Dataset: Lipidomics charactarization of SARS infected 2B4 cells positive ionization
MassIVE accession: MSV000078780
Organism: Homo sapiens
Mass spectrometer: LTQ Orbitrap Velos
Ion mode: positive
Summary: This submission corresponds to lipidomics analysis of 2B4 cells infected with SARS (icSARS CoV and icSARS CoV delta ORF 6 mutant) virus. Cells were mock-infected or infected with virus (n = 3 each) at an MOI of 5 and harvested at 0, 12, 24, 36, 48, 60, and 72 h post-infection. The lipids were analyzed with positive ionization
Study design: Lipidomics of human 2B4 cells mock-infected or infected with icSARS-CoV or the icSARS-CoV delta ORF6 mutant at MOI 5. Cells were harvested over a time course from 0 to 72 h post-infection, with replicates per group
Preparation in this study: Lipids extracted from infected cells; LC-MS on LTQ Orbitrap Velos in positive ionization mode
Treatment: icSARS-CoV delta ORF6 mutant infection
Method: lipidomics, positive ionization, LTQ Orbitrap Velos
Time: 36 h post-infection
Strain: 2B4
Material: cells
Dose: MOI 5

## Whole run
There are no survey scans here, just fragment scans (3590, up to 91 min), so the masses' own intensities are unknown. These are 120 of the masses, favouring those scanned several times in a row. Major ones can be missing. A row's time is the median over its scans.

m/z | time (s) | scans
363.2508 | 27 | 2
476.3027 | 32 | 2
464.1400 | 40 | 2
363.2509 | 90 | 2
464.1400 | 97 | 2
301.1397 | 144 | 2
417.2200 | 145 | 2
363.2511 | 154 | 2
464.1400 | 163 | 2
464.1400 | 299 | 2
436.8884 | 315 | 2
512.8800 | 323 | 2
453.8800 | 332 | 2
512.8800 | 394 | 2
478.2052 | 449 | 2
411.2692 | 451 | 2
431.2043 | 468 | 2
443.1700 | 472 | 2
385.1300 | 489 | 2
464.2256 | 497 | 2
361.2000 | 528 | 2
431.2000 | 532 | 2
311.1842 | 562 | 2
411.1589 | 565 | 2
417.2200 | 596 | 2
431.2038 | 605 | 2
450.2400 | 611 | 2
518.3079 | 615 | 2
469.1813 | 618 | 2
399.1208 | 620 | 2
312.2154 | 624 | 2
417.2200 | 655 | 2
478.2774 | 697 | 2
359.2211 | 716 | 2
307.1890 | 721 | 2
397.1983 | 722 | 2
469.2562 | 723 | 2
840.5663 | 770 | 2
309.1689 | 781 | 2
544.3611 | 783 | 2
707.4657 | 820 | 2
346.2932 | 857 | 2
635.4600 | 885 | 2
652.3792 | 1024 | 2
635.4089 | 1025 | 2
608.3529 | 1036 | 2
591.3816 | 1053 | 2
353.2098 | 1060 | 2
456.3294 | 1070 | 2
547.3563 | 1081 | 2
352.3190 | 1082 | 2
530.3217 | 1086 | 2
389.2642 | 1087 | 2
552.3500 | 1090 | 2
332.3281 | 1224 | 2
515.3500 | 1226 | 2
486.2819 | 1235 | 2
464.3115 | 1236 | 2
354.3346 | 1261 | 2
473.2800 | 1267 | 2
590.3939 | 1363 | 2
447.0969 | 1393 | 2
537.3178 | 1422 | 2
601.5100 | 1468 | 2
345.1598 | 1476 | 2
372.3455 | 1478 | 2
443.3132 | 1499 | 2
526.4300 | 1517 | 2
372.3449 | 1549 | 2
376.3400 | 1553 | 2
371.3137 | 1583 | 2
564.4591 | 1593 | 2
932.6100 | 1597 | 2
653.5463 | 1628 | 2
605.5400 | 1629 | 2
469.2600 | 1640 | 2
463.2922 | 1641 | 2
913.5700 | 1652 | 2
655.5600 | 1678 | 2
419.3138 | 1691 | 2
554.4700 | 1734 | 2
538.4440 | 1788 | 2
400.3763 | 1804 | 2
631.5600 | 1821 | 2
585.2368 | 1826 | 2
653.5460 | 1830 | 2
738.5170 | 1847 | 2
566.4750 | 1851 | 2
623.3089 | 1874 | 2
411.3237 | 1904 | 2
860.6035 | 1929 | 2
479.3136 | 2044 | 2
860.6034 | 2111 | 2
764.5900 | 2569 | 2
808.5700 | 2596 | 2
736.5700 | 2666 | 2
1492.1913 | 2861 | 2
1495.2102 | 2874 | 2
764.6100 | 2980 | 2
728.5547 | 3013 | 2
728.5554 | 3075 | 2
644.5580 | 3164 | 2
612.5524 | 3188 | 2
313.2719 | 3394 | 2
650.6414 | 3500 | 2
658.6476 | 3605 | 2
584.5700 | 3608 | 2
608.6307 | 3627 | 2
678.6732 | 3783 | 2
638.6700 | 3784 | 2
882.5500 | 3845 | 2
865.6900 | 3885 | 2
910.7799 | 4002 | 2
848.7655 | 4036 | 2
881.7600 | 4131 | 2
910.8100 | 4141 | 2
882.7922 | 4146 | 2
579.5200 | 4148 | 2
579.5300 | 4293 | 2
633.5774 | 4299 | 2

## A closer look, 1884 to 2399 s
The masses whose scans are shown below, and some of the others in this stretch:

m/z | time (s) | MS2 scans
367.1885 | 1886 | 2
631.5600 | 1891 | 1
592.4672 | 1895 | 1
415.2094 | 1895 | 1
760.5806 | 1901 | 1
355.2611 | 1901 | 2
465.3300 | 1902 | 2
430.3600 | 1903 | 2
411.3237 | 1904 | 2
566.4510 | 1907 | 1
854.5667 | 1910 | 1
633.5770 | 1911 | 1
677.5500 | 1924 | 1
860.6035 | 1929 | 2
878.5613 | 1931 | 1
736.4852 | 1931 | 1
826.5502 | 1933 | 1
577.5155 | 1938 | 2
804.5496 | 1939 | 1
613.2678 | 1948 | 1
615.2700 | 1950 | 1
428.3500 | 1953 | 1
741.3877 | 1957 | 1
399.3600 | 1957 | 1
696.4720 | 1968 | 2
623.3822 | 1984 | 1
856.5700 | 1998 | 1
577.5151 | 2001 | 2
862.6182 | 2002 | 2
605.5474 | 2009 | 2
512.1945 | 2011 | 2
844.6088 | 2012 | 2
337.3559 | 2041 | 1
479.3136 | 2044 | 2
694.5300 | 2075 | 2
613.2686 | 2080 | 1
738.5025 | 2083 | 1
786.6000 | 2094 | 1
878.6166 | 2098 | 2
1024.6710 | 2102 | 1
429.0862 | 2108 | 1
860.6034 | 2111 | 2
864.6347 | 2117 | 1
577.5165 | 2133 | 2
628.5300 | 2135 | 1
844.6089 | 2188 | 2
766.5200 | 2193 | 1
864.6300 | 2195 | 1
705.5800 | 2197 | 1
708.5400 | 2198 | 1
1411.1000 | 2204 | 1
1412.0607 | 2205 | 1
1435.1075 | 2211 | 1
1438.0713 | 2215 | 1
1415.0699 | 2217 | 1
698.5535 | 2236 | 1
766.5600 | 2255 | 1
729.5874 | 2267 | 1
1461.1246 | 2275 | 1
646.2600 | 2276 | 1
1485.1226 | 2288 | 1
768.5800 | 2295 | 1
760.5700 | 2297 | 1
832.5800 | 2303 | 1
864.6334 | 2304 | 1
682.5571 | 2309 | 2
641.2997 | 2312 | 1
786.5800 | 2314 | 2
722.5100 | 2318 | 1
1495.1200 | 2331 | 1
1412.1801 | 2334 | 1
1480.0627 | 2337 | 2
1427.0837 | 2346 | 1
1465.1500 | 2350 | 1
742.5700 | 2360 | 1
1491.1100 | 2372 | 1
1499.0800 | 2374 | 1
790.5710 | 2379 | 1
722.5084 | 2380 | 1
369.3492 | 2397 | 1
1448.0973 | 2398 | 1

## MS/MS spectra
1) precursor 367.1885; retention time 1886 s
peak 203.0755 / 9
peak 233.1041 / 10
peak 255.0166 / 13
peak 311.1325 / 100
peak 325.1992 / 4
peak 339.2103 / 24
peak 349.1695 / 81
The ion is C23H27O4+. A better scan would help confirm this. Much of the strong signal is not assigned to this ion.

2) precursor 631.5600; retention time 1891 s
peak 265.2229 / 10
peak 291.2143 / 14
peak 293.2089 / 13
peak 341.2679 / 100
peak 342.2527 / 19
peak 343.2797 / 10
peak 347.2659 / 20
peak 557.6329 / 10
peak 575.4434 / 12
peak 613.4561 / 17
Ion formula probably C41H75O4+.
Fragment ions:
  342.2527 C23H34O2+•
  341.2679 C20H37O4+
  293.2089 C18H29O3+

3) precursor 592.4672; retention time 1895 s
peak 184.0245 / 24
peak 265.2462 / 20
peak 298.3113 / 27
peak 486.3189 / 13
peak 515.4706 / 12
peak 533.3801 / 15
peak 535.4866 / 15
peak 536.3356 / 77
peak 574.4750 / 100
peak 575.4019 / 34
The ion is C32H67NO6P+. A better scan would help confirm this.

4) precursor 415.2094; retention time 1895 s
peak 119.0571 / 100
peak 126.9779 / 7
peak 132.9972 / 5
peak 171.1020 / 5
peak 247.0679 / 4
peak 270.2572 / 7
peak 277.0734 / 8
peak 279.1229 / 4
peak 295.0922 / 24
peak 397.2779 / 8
Ion formula probably C24H31O6+. A better scan would help confirm this. Much of the strong signal is not assigned to this ion.

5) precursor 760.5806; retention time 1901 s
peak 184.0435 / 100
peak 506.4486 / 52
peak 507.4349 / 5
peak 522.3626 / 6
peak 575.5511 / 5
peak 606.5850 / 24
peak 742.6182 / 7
The ion is C42H83NO8P+.

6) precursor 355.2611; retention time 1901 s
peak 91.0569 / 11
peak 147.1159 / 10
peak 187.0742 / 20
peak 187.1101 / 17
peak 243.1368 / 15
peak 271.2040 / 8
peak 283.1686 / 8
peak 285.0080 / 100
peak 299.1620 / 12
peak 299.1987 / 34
Ion formula probably C24H35O2+. A better scan would help confirm this.

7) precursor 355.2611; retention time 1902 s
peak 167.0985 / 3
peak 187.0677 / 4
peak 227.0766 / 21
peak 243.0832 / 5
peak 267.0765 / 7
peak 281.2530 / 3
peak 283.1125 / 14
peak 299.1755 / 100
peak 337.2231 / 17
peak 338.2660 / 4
Ion formula probably C24H35O2+. A better scan would help confirm this. Much of the strong signal is not assigned to this ion.

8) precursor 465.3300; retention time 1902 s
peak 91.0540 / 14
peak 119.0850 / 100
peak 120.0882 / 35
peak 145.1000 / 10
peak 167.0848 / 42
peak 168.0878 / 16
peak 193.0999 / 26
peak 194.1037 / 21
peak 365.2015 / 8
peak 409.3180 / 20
Ranked ion formulas (unconfirmed): C26H45N2O5+, score 0.81. Under C26H45N2O5+: peaks explained: 193.0999 C15H13+, 167.0848 C13H11+, 145.1000 C11H13+, 119.0850 C9H11+, 91.0540 C7H7+.

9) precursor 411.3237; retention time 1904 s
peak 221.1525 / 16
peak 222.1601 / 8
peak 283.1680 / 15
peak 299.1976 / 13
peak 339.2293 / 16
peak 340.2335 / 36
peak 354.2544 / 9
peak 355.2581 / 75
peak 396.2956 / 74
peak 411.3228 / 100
Ion formula probably C28H43O2+.

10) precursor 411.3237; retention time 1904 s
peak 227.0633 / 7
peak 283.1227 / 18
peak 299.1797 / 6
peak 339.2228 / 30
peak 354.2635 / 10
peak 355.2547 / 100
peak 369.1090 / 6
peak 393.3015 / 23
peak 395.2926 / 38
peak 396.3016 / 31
Ion formula probably C28H43O2+. A better scan would help confirm this. Much of the strong signal is not assigned to this ion.

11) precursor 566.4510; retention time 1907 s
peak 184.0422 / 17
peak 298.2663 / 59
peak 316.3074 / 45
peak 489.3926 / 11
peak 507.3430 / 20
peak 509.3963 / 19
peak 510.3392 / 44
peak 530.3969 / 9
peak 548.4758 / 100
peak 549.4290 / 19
Ion formula probably C30H65NO6P+. A better scan would help confirm this.

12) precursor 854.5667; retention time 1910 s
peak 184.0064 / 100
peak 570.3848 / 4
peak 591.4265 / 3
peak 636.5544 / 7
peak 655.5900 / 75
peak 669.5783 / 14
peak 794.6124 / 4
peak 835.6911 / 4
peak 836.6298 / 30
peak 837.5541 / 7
Ion formula probably C50H81NO8P+. A better scan would help confirm this.
Fragment ions:
  669.5783 C44H77O4+
  636.5544 C39H74NO5+

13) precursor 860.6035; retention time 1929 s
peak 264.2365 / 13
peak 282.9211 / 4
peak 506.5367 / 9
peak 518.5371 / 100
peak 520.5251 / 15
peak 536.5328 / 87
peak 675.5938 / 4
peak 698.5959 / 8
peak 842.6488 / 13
The ion is C46H86NO13+. A better scan would help confirm this.

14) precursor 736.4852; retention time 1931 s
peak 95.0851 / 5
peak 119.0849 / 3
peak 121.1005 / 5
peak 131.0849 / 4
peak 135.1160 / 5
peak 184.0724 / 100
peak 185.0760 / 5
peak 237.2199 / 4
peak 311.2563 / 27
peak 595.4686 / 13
The ion is C41H71NO8P+. Class: Glycerophospholipids.
Fragment ions:
  595.4686 C39H63O4+
  311.2563 C19H35O3+
  184.0724 C5H15NO4P+
  135.1160 C10H15+
  131.0849 C10H11+
  121.1005 C9H13+
  95.0851 C7H11+

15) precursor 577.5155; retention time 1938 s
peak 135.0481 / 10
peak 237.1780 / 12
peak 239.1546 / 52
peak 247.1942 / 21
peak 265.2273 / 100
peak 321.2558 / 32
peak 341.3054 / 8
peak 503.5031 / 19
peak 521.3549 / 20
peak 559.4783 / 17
Ion formula probably C37H69O4+. A better scan would help confirm this.

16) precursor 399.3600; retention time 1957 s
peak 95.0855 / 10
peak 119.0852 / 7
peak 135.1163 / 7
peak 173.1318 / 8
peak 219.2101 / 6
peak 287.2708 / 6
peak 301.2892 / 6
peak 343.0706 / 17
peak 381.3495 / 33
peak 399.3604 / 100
Likely formula C28H46O ([M+H]+, ion C28H47O+). Class: Steroids and steroid derivatives.
Fragment ions:
  399.3604 C28H47O+ precursor
  381.3495 C28H45+ loss of H2O
  219.2101 C16H27+
  173.1318 C13H17+
  135.1163 C10H15+
  119.0852 C9H11+
  95.0855 C7H11+
Ranked candidates for C28H46O [M+H]+:
  CC(C)CCCC(C)C1CCC2C3=CCC4(C)CC(=O)CCC4(C)C3CCC21C (0.14)
  4alpha-methyl-5alpha-cholest-7-en-3-one, CC(C)CCCC(C)C1CCC2C3=CCC4C(C)C(=O)CCC4(C)C3CCC21C (0.11)
  C=C1CCC(O)CC1=C(C)C=C1CCCC2(C)C1CCC2C(C)CCCC(C)C (0.04)
  CC(C)CCCC(C)C1CCC2C3=C(CCC21C)C1(C)CC(C)C(=O)CC1CC3 (0.04)
  other (0.67)

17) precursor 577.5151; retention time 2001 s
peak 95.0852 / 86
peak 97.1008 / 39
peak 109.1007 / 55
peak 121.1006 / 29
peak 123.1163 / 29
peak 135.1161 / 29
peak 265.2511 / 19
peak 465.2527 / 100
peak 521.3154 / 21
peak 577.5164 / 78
The ion is C37H69O4+. Class: Glycerolipids.
Fragment ions:
  577.5164 C37H69O4+ precursor
  265.2511 C18H33O+
  135.1161 C10H15+
  123.1163 C9H15+
  121.1006 C9H13+
  109.1007 C8H13+
  97.1008 C7H13+
  95.0852 C7H11+

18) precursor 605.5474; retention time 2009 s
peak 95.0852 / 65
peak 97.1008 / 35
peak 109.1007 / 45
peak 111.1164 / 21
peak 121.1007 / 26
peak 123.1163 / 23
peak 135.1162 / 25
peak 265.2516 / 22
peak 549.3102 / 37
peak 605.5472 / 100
Ion formula probably C39H73O4+.
Fragment ions:
  605.5472 C39H73O4+ precursor
  265.2516 C18H33O+
  135.1162 C10H15+
  123.1163 C9H15+
  121.1007 C9H13+
  111.1164 C8H15+
  109.1007 C8H13+
  97.1008 C7H13+
  95.0852 C7H11+

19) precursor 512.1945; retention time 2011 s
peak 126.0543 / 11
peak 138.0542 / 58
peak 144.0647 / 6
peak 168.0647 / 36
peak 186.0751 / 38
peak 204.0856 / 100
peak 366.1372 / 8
[M+H-H2O]+ of C20H35NO15; a weak lead is globo-H, CC(=O)NC1C(O)OC(CO)C(O)C1OC1OC(CO)C(O)C(O)C1OC1OC(C)C(O)C(O)C1O or something close to it. Class: Organooxygen compounds.
Fragment ions:
  366.1372 C14H24NO10+
  204.0856 C8H14NO5+
  186.0751 C8H12NO4+
  168.0647 C8H10NO3+
  144.0647 C6H10NO3+
  138.0542 C7H8NO2+
  126.0543 C6H8NO2+
Ranked candidates for C20H35NO15 [M+H-H2O]+:
  globo-H, CC(=O)NC1C(O)OC(CO)C(O)C1OC1OC(CO)C(O)C(O)C1OC1OC(C)C(O)C(O)C1O (0.27)
  Glycan Le-X Trisaccharide, CC(=O)NC1C(O)OC(CO)C(OC2OC(CO)C(O)C(O)C2O)C1OC1OC(C)C(O)C(O)C1O (0.08)
  Glycan Le-A Trisaccharide, CC(=O)NC1C(O)OC(CO)C(OC2OC(C)C(O)C(O)C2O)C1OC1OC(CO)C(O)C(O)C1O (0.06)
  other (0.59)

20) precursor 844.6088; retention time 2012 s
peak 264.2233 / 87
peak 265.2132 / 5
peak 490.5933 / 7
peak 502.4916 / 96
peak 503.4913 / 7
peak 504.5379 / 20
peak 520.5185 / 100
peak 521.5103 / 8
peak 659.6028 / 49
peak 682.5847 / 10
The ion is C46H86NO12+. A better scan would help confirm this.

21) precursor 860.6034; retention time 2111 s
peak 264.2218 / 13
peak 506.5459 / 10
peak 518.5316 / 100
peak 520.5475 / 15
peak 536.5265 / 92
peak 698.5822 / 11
The ion is C46H86NO13+. A better scan would help confirm this.

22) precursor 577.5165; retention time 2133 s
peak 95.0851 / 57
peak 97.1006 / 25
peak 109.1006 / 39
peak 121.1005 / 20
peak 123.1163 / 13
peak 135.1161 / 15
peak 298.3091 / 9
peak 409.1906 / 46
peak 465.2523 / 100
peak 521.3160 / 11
Ion formula probably C37H69O4+.
Fragment ions:
  135.1161 C10H15+
  123.1163 C9H15+
  121.1005 C9H13+
  109.1006 C8H13+
  97.1006 C7H13+
  95.0851 C7H11+

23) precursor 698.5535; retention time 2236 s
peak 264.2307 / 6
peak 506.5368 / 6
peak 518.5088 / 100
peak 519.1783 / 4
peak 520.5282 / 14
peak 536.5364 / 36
Ion formula probably C40H76NO8+. A better scan would help confirm this.

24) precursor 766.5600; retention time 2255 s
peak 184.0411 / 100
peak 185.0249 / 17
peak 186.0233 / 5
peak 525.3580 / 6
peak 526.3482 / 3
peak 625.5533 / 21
Ion formula probably C44H79NO7P+. The selected precursor is its M+2 isotope peak.

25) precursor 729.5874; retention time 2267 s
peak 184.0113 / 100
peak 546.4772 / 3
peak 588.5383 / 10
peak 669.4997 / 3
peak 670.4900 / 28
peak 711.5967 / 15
Ion formula probably C41H82N2O6P+. A better scan would help confirm this.

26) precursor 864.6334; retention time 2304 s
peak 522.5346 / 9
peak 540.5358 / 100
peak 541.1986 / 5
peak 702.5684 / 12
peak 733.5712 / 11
Ion formula probably C46H90NO13+. A better scan would help confirm this.

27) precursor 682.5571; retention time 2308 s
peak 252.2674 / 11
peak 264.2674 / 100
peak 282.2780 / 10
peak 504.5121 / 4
Probably HexCer 34:1;O2, C40H77NO8, as [M+H-H2O]+.
Fragment ions:
  282.2780 C18H36NO+
  264.2674 C18H34N+
  252.2674 C17H34N+

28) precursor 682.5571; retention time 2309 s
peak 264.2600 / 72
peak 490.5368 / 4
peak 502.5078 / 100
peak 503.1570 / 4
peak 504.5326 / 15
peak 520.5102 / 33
Reads as inorganic or metal-containing ion. A better scan would help confirm this.

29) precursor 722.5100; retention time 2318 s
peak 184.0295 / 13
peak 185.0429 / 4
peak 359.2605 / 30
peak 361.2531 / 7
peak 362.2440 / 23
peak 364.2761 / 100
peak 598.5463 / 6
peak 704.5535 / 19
Ion formula probably C41H73NO7P+.
Fragment ions:
  362.2440 C18H37NO4P+
  359.2605 C26H33N+•

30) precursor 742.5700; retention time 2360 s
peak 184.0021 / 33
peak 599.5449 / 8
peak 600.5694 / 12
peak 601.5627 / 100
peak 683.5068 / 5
Ion formula probably C42H81NO7P+.

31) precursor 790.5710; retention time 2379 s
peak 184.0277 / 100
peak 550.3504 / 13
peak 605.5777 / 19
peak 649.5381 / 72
Ion formula probably C46H81NO7P+. A better scan would help confirm this.
Fragment ions:
  184.0277 C8H9O3P+•

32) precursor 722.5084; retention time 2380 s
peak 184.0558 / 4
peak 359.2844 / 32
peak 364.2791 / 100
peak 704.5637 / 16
Ion formula probably C41H73NO7P+.

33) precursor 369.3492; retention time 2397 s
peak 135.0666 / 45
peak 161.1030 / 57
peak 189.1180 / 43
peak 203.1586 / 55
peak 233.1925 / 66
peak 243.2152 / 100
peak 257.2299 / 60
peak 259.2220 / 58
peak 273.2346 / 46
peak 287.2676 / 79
Ion formula probably C27H45+. A better scan would help confirm this. Much of the strong signal is not assigned to this ion.

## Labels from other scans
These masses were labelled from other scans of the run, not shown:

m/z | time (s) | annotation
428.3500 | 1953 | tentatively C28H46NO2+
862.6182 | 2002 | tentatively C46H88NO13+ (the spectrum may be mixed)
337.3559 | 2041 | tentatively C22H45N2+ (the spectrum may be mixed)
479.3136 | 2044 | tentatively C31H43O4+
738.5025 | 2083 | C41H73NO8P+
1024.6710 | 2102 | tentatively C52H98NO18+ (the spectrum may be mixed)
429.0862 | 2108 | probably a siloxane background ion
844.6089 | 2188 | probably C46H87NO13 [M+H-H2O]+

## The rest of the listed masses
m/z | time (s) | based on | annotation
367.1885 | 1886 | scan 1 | probably C23H27O4+ (the spectrum may be mixed)
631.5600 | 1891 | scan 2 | tentatively C41H75O4+
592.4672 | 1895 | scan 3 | probably C32H67NO6P+
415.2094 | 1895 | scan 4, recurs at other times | tentatively C24H31O6+ (the spectrum may be mixed) (perhaps background, or a peak's tail)
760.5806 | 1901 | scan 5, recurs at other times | probably C42H83NO8P+ (perhaps background, or a peak's tail)
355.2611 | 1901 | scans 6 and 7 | tentatively C24H35O2+
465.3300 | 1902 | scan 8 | no label
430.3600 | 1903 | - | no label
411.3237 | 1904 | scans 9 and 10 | tentatively C28H43O2+
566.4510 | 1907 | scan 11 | tentatively C30H65NO6P+
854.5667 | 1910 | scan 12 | tentatively C50H81NO8P+
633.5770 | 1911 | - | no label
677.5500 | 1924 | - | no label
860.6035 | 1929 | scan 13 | probably C46H86NO13+
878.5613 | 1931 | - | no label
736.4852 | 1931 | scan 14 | C41H71NO8P+
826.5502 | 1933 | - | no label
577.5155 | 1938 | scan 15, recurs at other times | tentatively C37H69O4+ (perhaps background, or a peak's tail)
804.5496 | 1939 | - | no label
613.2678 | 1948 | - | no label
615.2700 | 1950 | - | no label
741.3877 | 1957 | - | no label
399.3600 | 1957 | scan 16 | probably C28H46O [M+H]+
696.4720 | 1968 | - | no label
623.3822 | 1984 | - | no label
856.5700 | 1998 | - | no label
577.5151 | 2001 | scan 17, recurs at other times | C37H69O4+ (perhaps background, or a peak's tail)
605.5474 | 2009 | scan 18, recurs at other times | tentatively C39H73O4+ (perhaps background, or a peak's tail)
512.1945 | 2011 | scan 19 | tentatively globo-H or an isomer, C20H35NO15 [M+H-H2O]+
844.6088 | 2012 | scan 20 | probably C46H86NO12+
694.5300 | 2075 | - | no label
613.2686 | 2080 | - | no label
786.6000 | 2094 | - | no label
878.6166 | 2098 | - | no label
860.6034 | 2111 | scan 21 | probably C46H86NO13+
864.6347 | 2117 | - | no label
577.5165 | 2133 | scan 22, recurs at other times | tentatively C37H69O4+ (perhaps background, or a peak's tail)
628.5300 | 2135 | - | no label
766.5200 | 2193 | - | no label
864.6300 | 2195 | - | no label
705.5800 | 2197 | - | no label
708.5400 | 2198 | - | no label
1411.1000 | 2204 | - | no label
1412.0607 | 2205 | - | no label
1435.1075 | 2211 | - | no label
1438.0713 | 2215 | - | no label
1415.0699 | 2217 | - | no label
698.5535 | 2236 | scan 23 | tentatively C40H76NO8+
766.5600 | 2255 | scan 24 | perhaps an isotope peak of C44H79NO7P+
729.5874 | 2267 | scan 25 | tentatively C41H82N2O6P+
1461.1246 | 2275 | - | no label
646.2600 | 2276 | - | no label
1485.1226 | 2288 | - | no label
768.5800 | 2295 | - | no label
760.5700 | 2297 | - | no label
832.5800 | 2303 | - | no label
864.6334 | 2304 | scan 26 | tentatively C46H90NO13+
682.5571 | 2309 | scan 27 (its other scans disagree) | likely HexCer 34:1;O2, C40H77NO8 [M+H-H2O]+
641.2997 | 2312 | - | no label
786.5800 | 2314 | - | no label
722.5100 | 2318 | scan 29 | tentatively C41H73NO7P+
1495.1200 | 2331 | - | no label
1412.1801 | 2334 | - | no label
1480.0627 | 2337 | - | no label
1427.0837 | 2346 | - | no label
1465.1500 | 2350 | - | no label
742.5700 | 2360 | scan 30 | tentatively C42H81NO7P+
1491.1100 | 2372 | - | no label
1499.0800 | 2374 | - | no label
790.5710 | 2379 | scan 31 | tentatively C46H81NO7P+
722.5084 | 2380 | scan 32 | tentatively C41H73NO7P+
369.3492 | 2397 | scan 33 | tentatively C27H45+ (the spectrum may be mixed)
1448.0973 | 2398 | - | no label